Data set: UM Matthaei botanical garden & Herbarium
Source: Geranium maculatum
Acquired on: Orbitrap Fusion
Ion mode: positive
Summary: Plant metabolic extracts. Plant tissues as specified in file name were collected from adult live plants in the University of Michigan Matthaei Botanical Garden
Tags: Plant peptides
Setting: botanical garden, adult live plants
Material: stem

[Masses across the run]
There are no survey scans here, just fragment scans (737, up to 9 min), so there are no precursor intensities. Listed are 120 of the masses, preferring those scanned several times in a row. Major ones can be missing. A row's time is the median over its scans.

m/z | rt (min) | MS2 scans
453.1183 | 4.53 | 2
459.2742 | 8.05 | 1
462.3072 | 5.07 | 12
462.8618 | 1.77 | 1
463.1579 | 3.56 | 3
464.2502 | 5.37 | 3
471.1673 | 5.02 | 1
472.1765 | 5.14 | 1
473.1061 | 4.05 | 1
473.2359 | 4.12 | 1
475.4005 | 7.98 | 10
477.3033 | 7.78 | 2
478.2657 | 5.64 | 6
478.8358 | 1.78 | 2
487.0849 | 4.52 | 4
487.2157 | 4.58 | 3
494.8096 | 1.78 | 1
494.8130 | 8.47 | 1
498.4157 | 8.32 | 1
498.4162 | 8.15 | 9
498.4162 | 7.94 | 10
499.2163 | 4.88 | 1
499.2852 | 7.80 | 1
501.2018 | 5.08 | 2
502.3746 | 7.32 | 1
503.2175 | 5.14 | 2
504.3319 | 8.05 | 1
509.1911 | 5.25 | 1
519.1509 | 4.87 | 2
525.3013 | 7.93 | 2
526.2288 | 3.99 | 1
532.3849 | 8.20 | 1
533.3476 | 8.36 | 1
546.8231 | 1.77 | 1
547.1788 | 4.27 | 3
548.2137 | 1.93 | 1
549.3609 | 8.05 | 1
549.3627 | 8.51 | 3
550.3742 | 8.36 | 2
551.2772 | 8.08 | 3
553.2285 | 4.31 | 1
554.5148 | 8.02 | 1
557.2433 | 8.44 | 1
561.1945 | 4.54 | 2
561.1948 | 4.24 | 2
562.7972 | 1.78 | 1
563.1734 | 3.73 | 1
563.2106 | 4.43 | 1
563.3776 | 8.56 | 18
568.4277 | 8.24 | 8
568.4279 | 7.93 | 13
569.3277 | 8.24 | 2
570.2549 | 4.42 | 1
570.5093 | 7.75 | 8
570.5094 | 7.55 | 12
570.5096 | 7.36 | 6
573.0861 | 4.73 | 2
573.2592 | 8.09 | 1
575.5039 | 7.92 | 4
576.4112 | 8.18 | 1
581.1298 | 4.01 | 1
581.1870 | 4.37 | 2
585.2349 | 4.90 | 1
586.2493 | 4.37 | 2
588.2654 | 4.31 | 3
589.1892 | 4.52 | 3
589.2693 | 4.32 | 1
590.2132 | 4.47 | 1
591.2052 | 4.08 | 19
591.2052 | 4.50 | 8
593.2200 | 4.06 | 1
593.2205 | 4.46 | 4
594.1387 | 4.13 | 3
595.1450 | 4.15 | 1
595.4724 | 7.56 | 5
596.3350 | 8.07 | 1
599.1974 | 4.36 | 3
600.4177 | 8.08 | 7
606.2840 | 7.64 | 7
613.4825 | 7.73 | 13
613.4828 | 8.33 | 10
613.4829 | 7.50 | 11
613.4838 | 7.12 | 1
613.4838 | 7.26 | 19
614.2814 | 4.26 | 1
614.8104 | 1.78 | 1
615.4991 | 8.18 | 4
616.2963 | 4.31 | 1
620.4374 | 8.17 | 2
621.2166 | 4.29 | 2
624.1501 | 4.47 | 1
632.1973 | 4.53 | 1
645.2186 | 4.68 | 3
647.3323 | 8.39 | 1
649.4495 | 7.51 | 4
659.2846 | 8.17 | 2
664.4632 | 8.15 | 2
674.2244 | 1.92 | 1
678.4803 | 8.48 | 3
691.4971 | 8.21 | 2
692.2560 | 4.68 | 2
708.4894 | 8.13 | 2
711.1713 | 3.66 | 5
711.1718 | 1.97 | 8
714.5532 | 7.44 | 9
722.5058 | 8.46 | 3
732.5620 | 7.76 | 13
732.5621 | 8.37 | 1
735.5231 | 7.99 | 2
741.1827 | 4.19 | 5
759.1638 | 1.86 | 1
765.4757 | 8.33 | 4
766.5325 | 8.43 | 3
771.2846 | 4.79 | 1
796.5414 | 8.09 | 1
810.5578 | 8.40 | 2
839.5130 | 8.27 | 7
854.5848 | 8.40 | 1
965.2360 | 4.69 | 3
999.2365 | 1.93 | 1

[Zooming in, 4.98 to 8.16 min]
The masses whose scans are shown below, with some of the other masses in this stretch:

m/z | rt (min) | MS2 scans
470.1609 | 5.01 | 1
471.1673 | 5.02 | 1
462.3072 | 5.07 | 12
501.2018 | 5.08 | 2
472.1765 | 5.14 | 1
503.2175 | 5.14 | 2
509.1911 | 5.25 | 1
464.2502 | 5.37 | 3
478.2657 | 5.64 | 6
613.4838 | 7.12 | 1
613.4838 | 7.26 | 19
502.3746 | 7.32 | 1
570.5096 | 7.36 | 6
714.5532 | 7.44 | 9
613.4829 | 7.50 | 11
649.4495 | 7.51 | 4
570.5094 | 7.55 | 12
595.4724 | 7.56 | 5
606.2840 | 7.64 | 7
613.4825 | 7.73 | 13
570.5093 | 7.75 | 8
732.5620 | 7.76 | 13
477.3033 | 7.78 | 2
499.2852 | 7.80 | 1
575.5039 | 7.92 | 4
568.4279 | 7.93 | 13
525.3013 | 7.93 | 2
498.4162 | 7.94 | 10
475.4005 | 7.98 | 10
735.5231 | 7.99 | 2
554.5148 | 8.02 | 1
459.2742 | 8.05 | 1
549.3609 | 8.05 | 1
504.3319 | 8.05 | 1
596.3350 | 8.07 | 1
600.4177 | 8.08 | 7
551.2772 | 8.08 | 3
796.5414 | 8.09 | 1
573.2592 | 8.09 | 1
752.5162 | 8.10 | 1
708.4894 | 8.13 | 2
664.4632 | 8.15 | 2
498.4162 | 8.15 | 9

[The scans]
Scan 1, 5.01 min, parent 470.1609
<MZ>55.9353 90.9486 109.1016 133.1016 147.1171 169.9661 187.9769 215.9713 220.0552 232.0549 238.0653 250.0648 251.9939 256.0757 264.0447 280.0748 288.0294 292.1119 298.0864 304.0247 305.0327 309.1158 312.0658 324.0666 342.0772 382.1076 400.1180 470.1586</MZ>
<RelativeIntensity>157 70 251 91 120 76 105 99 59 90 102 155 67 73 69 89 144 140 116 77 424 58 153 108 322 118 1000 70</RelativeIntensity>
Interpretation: By mass alone: 147.1171 C11H15+, 133.1016 C10H13+, 109.1016 C8H13+.

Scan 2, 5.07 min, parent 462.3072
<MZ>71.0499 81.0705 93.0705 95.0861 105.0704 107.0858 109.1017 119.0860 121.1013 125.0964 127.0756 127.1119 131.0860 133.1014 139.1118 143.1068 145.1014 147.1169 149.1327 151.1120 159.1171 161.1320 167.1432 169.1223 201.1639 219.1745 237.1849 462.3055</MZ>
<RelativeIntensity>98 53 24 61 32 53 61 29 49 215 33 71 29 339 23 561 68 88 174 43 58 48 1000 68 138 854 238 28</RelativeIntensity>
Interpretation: C23H44NO8+; most likely C23H40O8 as [M+NH4]+. No structure assigned.
Peaks: 462.3055 = C23H44NO8+ precursor; 237.1849 = C15H25O2+; 219.1745 = C15H23O+; 201.1639 = C15H21+; 169.1223 = C10H17O2+; 167.1432 = C11H19O+; 161.1320 = C12H17+; 159.1171 = C12H15+; 151.1120 = C10H15O+; 149.1327 = C11H17+; 147.1169 = C11H15+; 145.1014 = C11H13+; 143.1068 = C8H15O2+; 133.1014 = C10H13+; 127.1119 = C8H15O+; 125.0964 = C8H13O+; 121.1013 = C9H13+; 109.1017 = C8H13+; 107.0858 = C8H11+; 95.0861 = C7H11+; 81.0705 = C6H9+; 71.0499 = C4H7O+

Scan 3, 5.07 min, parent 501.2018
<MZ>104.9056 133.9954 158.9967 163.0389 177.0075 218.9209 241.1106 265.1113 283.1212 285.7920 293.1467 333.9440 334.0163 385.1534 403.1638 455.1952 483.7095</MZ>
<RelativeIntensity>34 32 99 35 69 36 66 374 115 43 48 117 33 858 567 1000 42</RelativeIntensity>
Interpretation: Ranked ion formulas (unconfirmed): C21H33N4O8S+, score 0.14. Neutral losses: CH2O2 to 455.1952.

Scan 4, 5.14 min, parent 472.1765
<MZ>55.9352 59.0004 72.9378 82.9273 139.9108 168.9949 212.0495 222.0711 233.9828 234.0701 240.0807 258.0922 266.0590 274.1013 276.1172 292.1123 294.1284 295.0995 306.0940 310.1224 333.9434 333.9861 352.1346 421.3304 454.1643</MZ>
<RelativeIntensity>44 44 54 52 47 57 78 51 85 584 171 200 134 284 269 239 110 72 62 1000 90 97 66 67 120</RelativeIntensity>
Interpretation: Probably not a sample metabolite as such: iron adduct ion, FeC18H39NO7Cl+.

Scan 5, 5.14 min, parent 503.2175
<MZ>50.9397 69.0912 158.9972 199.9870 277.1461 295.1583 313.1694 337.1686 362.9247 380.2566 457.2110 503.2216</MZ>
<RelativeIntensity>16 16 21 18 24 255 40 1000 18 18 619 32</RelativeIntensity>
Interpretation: Ranked ion formulas (unconfirmed): C21H35N4O8S+, score 0.20. Neutral losses: CH2O2 to 457.2110.

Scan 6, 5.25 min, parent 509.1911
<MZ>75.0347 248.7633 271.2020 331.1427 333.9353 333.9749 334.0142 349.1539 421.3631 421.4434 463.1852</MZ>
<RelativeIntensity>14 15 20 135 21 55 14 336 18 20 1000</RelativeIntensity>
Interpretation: Ranked ion formulas (unconfirmed): C27H29N2O8+, score 0.72. Top candidate: [M+H]+ of C27H28N2O8. If C27H29N2O8+: peaks explained: 463.1852 C26H27N2O6+, 349.1539 C21H21N2O3+, 331.1427 C21H19N2O2+. Neutral losses: CH2O2 to 463.1852.

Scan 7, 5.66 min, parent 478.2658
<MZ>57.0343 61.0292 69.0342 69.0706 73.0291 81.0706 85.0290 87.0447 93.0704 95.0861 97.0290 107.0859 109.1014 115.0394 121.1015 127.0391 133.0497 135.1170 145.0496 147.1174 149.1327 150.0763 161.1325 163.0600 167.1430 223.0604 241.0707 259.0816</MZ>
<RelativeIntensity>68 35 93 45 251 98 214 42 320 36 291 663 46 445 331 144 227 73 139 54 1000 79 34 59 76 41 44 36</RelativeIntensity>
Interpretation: Level 3: related to the [M+NH4]+ ion of [(1S,5R)-6,6-Dimethylbicyclo[3.1.1]hept-2-en-2-yl]methyl 6-O-alpha-L-arabinopyranosyl-beta-D-glucopyranoside, CC1(C)C2CC=C(COC3OC(COC4OCC(O)C(O)C4O)C(O)C(O)C3O)C1C2, with +CH2 (+14.0157 Da). Formula C22H36O10, [M+NH4]+. Suggests one more CH2 (methylated form or homolog). The scaffold is a hypothesis.
Peaks: 259.0816 = C11H15O7+; 241.0707 = C11H13O6+; 223.0604 = C11H11O5+; 167.1430 = C11H19O+; 163.0600 = C6H11O5+; 161.1325 = C12H17+; 150.0763 = C5H12NO4+; 149.1327 = C11H17+; 147.1174 = C11H15+; 145.0496 = C6H9O4+; 135.1170 = C10H15+; 133.0497 = C5H9O4+; 127.0391 = C6H7O3+; 121.1015 = C9H13+; 115.0394 = C5H7O3+; 107.0859 = C8H11+; 97.0290 = C5H5O2+; 93.0704 = C7H9+; 87.0447 = C4H7O2+; 85.0290 = C4H5O2+; 73.0291 = C3H5O2+; 69.0706 = C5H9+; 69.0342 = C4H5O+; 61.0292 = C2H5O2+; 57.0343 = C3H5O+

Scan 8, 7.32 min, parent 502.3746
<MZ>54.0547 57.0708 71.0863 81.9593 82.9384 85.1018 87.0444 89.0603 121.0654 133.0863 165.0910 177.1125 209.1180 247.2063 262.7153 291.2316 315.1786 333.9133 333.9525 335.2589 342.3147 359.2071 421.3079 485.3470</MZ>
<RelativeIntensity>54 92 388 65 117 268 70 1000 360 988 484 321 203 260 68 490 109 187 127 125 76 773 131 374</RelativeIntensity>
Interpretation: C27H52NO7+; most likely C27H48O7 as [M+NH4]+. No structure assigned.
Peaks: 485.3470 = C27H49O7+; 359.2071 = C18H31O7+; 342.3147 = C24H40N+; 247.2063 = C17H27O+; 209.1180 = C12H17O3+; 165.0910 = C10H13O2+; 121.0654 = C8H9O+; 87.0444 = C4H7O2+; 85.1018 = C6H13+; 71.0863 = C5H11+; 57.0708 = C4H9+
Structure candidates for C27H48O7 [M+NH4]+, most likely first: 0.21 CCCCCCC(C)(C)c1ccc(OCCOCCOCCOCCOCCOCCO)cc1; 0.14 CCCCCCCCCc1ccc(OCCOCCOCCOCCOCCOCCO)cc1; 0.65 something else

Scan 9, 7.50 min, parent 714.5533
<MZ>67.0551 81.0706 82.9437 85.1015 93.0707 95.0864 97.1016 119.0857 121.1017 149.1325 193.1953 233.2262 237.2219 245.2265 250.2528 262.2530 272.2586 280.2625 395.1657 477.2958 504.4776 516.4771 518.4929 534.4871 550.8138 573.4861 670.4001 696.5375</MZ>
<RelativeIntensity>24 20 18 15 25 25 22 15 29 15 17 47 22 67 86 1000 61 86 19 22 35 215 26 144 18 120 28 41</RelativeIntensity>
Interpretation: Tentatively the lipid HexCer 34:2;O3 (C40H75NO9, [M+H]+).
Peaks: 573.4861 = C37H65O4+; 534.4871 = C34H64NO3+; 516.4771 = C34H62NO2+; 280.2625 = C18H34NO+; 272.2586 = C16H34NO2+; 262.2530 = C18H32N+; 250.2528 = C17H32N+; 245.2265 = C18H29+; 233.2262 = C17H29+

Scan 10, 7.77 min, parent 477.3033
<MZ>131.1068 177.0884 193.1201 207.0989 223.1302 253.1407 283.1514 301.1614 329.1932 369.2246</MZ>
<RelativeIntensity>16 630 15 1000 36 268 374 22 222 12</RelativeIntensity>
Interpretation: Unassigned.

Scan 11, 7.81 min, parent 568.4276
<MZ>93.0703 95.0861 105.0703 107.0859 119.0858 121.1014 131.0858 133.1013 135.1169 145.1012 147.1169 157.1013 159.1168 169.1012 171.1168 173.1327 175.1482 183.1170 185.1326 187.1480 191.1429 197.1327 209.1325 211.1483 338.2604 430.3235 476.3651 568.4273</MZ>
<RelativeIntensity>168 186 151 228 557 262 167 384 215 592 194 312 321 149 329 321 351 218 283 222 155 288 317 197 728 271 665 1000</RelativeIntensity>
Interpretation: Ranked ion formulas (unconfirmed): C36H59NO2P+, score 0.14. By mass alone: 173.1327 C13H17+, 171.1168 C13H15+, 169.1012 C13H13+, 159.1168 C12H15+, 157.1013 C12H13+, 147.1169 C11H15+, 145.1012 C11H13+, 135.1169 C10H15+, 133.1013 C10H13+, 131.0858 C10H11+, 121.1014 C9H13+, 119.0858 C9H11+, 107.0859 C8H11+, 105.0703 C8H9+, 95.0861 C7H11+, 93.0703 C7H9+.

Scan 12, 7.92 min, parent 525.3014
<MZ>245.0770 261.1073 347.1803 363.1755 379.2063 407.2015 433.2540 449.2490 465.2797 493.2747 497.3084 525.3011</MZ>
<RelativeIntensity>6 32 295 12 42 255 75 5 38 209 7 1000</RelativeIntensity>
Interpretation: Ranked ion formulas (unconfirmed): C23H45N2O11+, score 0.32. Neutral losses: CH4O to 493.2747, C2H4O2 to 465.2797.

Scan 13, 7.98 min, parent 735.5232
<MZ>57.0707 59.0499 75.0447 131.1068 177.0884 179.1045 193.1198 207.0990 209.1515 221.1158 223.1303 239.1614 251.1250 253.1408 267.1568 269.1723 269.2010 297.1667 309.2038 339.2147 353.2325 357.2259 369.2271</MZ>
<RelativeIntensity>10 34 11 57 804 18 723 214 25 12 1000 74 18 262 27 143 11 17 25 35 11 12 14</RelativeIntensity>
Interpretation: Ion formula probably C37H76NaO12+. This ion alone may not settle the call.
Peaks: 269.1723 = C13H26NaO4+; 239.1614 = C12H24NaO3+; 131.1068 = C7H15O2+

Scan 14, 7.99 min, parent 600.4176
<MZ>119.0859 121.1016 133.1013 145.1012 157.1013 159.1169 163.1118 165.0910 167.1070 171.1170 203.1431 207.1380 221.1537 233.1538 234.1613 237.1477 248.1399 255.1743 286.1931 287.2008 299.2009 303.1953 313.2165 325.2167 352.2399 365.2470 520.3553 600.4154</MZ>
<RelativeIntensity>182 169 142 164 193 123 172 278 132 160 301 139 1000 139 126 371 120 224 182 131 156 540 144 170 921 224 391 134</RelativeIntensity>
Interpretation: Ranked ion formulas (unconfirmed): C36H59NO4P+, score 0.23. By mass alone: 171.1170 C13H15+, 159.1169 C12H15+, 157.1013 C12H13+, 145.1012 C11H13+, 133.1013 C10H13+, 121.1016 C9H13+, 119.0859 C9H11+.

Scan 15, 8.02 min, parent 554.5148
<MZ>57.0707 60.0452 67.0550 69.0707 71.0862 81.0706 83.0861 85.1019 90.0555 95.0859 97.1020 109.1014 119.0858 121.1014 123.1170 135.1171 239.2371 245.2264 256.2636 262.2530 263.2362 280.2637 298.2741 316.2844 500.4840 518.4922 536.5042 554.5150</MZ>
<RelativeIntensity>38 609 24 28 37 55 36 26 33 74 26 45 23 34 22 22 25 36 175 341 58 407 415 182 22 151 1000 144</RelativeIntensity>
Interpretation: Tentatively the lipid Cer 34:1;O3 (C34H67NO4, [M+H]+).
Peaks: 554.5150 = C34H68NO4+ precursor; 536.5042 = C34H66NO3+; 518.4922 = C34H64NO2+; 316.2844 = C18H38NO3+; 298.2741 = C18H36NO2+; 280.2637 = C18H34NO+; 263.2362 = C18H31O+; 262.2530 = C18H32N+; 256.2636 = C16H34NO+; 109.1014 = C8H13+; 95.0859 = C7H11+; 81.0706 = C6H9+; 60.0452 = C2H6NO+

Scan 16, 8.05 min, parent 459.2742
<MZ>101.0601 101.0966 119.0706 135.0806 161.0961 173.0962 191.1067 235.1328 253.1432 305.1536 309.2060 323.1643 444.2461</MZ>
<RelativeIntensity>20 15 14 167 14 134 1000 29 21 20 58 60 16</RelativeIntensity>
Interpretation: [M+H]+ of C27H38O6, probably CCCCOCCOCC(O)COc1ccc(C(C)(C)c2ccc(OCC3CO3)cc2)cc1.
Peaks: 309.2060 = C18H29O4+; 191.1067 = C12H15O2+; 173.0962 = C12H13O+; 135.0806 = C9H11O+
Structure candidates for C27H38O6 [M+H]+, most likely first: 0.70 CCCCOCCOCC(O)COc1ccc(C(C)(C)c2ccc(OCC3CO3)cc2)cc1; 0.30 something else

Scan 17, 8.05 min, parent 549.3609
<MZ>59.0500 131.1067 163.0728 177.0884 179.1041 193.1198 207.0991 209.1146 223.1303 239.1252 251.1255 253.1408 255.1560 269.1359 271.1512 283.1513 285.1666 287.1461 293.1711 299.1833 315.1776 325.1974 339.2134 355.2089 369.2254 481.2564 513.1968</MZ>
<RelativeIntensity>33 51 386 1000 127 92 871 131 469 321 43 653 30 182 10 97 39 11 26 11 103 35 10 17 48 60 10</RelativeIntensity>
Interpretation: Ranked ion formulas (unconfirmed): C26H54NaO10+, score 0.10. By mass alone: 131.1067 C7H15O2+.

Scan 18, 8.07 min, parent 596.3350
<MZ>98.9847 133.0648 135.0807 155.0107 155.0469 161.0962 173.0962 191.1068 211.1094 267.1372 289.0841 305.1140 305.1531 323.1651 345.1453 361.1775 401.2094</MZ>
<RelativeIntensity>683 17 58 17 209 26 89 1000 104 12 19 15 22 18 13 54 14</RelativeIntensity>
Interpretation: C31H51NO8P+; most likely C31H47O8P as [M+NH4]+. No structure assigned.
Peaks: 361.1775 = C17H30O6P+; 211.1094 = C8H20O4P+; 191.1068 = C12H15O2+; 173.0962 = C12H13O+; 155.0469 = C4H12O4P+; 135.0807 = C9H11O+; 98.9847 = H4O4P+

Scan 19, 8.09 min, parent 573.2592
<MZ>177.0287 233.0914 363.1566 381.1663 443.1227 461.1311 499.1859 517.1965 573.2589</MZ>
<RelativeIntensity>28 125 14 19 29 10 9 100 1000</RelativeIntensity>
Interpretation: C29H43NaO8P+; most likely C29H43O8P as [M+Na]+. No structure assigned. This ion alone may not settle the call.
Peaks: 573.2589 = C29H43NaO8P+ precursor; 517.1965 = C25H35NaO8P+; 499.1859 = C25H33NaO7P+; 443.1227 = C21H25NaO7P+; 233.0914 = C8H19NaO4P+; 177.0287 = C4H11NaO4P+

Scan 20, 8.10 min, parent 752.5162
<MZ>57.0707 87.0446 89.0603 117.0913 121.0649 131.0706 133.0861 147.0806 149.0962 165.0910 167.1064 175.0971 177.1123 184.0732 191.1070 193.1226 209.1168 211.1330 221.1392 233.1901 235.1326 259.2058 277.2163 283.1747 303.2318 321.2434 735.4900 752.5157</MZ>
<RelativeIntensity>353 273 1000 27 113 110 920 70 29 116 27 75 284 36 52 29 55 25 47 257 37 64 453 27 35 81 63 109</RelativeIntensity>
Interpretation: [M+NH4]+ of C38H70O13, probably CC(C)(C)CC(C)(C)c1ccc(OCCOCCOCCOCCOCCOCCOCCOCCOCCOCCOCCOCCO)cc1. Likely class: Benzene and substituted derivatives.
Peaks: 752.5157 = C38H74NO13+ precursor; 735.4900 = C38H71O13+; 321.2434 = C20H33O3+; 277.2163 = C18H29O2+; 259.2058 = C18H27O+; 233.1901 = C16H25O+; 221.1392 = C10H21O5+; 209.1168 = C12H17O3+; 191.1070 = C12H15O2+; 177.1123 = C8H17O4+; 175.0971 = C8H15O4+; 165.0910 = C10H13O2+; 147.0806 = C10H11O+; 133.0861 = C6H13O3+; 131.0706 = C6H11O3+; 121.0649 = C8H9O+; 89.0603 = C4H9O2+; 87.0446 = C4H7O2+; 57.0707 = C4H9+
Structure candidates for C38H70O13 [M+NH4]+, most likely first: 0.73 CC(C)(C)CC(C)(C)c1ccc(OCCOCCOCCOCCOCCOCCOCCOCCOCCOCCOCCOCCO)cc1; 0.04 CCCCCCCCc1ccc(OCCOCCOCCOCCOCCOCCOCCOCCOCCOCCOCCOCCO)cc1; 0.23 something else

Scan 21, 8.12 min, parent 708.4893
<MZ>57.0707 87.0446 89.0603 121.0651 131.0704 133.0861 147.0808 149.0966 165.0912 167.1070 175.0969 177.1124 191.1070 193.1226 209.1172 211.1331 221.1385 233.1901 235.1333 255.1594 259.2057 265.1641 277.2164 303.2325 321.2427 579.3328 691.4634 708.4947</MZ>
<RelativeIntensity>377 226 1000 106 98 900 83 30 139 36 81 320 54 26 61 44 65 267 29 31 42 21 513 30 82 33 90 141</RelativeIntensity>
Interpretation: [M+NH4]+ of C36H66O12; best candidate, uncertain: Octoxynol-11, CC(C)(C)CC(C)(C)c1ccc(OCCOCCOCCOCCOCCOCCOCCOCCOCCOCCOCCO)cc1.
Peaks: 708.4947 = C36H70NO12+ precursor; 691.4634 = C36H67O12+; 321.2427 = C20H33O3+; 277.2164 = C18H29O2+; 259.2057 = C18H27O+; 233.1901 = C16H25O+; 221.1385 = C10H21O5+; 211.1331 = C12H19O3+; 209.1172 = C12H17O3+; 191.1070 = C12H15O2+; 177.1124 = C8H17O4+; 175.0969 = C8H15O4+; 165.0912 = C10H13O2+; 147.0808 = C10H11O+; 133.0861 = C6H13O3+; 131.0704 = C6H11O3+; 121.0651 = C8H9O+; 89.0603 = C4H9O2+; 87.0446 = C4H7O2+; 57.0707 = C4H9+
Structure candidates for C36H66O12 [M+NH4]+, most likely first: 0.65 Octoxynol-11, CC(C)(C)CC(C)(C)c1ccc(OCCOCCOCCOCCOCCOCCOCCOCCOCCOCCOCCO)cc1; 0.03 CCCCCCCCc1ccc(OCCOCCOCCOCCOCCOCCOCCOCCOCCOCCOCCO)cc1; 0.32 something else

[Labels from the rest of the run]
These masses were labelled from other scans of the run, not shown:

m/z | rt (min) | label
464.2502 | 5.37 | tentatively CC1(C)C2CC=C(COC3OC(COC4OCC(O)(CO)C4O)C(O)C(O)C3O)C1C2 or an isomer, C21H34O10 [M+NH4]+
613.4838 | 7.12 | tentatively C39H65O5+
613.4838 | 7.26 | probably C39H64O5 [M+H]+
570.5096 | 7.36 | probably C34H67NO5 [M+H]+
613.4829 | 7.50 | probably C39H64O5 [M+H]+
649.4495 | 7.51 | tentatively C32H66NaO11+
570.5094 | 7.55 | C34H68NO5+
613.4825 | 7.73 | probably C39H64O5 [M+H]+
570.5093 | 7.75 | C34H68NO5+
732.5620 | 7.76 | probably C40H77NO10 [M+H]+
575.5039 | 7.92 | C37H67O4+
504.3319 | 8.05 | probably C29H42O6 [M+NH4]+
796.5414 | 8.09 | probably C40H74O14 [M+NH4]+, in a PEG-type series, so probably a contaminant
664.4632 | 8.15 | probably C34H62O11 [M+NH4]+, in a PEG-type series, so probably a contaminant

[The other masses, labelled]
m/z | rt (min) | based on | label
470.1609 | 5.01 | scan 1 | unknown
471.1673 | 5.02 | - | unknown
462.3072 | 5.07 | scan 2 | probably C23H40O8 [M+NH4]+
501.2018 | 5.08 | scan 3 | unknown
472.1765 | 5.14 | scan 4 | probably an iron adduct ion
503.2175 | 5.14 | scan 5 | unknown
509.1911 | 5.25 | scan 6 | unknown
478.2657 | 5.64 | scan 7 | probably C22H36O10 [M+NH4]+
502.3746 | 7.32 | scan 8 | probably C27H48O7 [M+NH4]+
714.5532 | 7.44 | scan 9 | tentatively HexCer 34:2;O3, C40H75NO9 [M+H]+
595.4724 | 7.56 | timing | probably [M+H-H2O]+ of the molecule that gives 613.4829 (C39H64O5)
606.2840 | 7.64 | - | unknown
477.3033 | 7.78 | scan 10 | unknown
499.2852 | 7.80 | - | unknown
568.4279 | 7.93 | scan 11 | unknown
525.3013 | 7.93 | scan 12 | unknown
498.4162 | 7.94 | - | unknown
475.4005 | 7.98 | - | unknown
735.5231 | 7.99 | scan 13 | tentatively C37H76NaO12+
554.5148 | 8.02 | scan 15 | tentatively Cer 34:1;O3, C34H67NO4 [M+H]+
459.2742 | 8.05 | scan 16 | likely CCCCOCCOCC(O)COc1ccc(C(C)(C)c2ccc(OCC3CO3)cc2)cc1, C27H38O6 [M+H]+, usually a lab contaminant
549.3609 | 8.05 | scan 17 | unknown
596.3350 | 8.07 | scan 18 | probably C31H47O8P [M+NH4]+
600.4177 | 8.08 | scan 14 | unknown
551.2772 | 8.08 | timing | probably [M+H]+ of the molecule that gives 573.2592 (C29H43O8P)
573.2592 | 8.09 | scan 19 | probably C29H43O8P [M+Na]+
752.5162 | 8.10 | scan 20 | likely CC(C)(C)CC(C)(C)c1ccc(OCCOCCOCCOCCOCCOCCOCCOCCOCCOCCOCCOCCO)cc1, C38H70O13 [M+NH4]+, usually a lab contaminant
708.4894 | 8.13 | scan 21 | tentatively Octoxynol-11, C36H66O12 [M+NH4]+, usually a lab contaminant
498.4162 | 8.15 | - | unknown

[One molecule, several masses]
- At 7.50 min, 2 masses probably come from one molecule, C39H64O5: 613.4829 [M+H]+ and 595.4724 [M+H-H2O]+.
- At 8.09 min, 2 masses probably come from one molecule, C29H43O8P: 573.2592 [M+Na]+ and 551.2772 [M+H]+.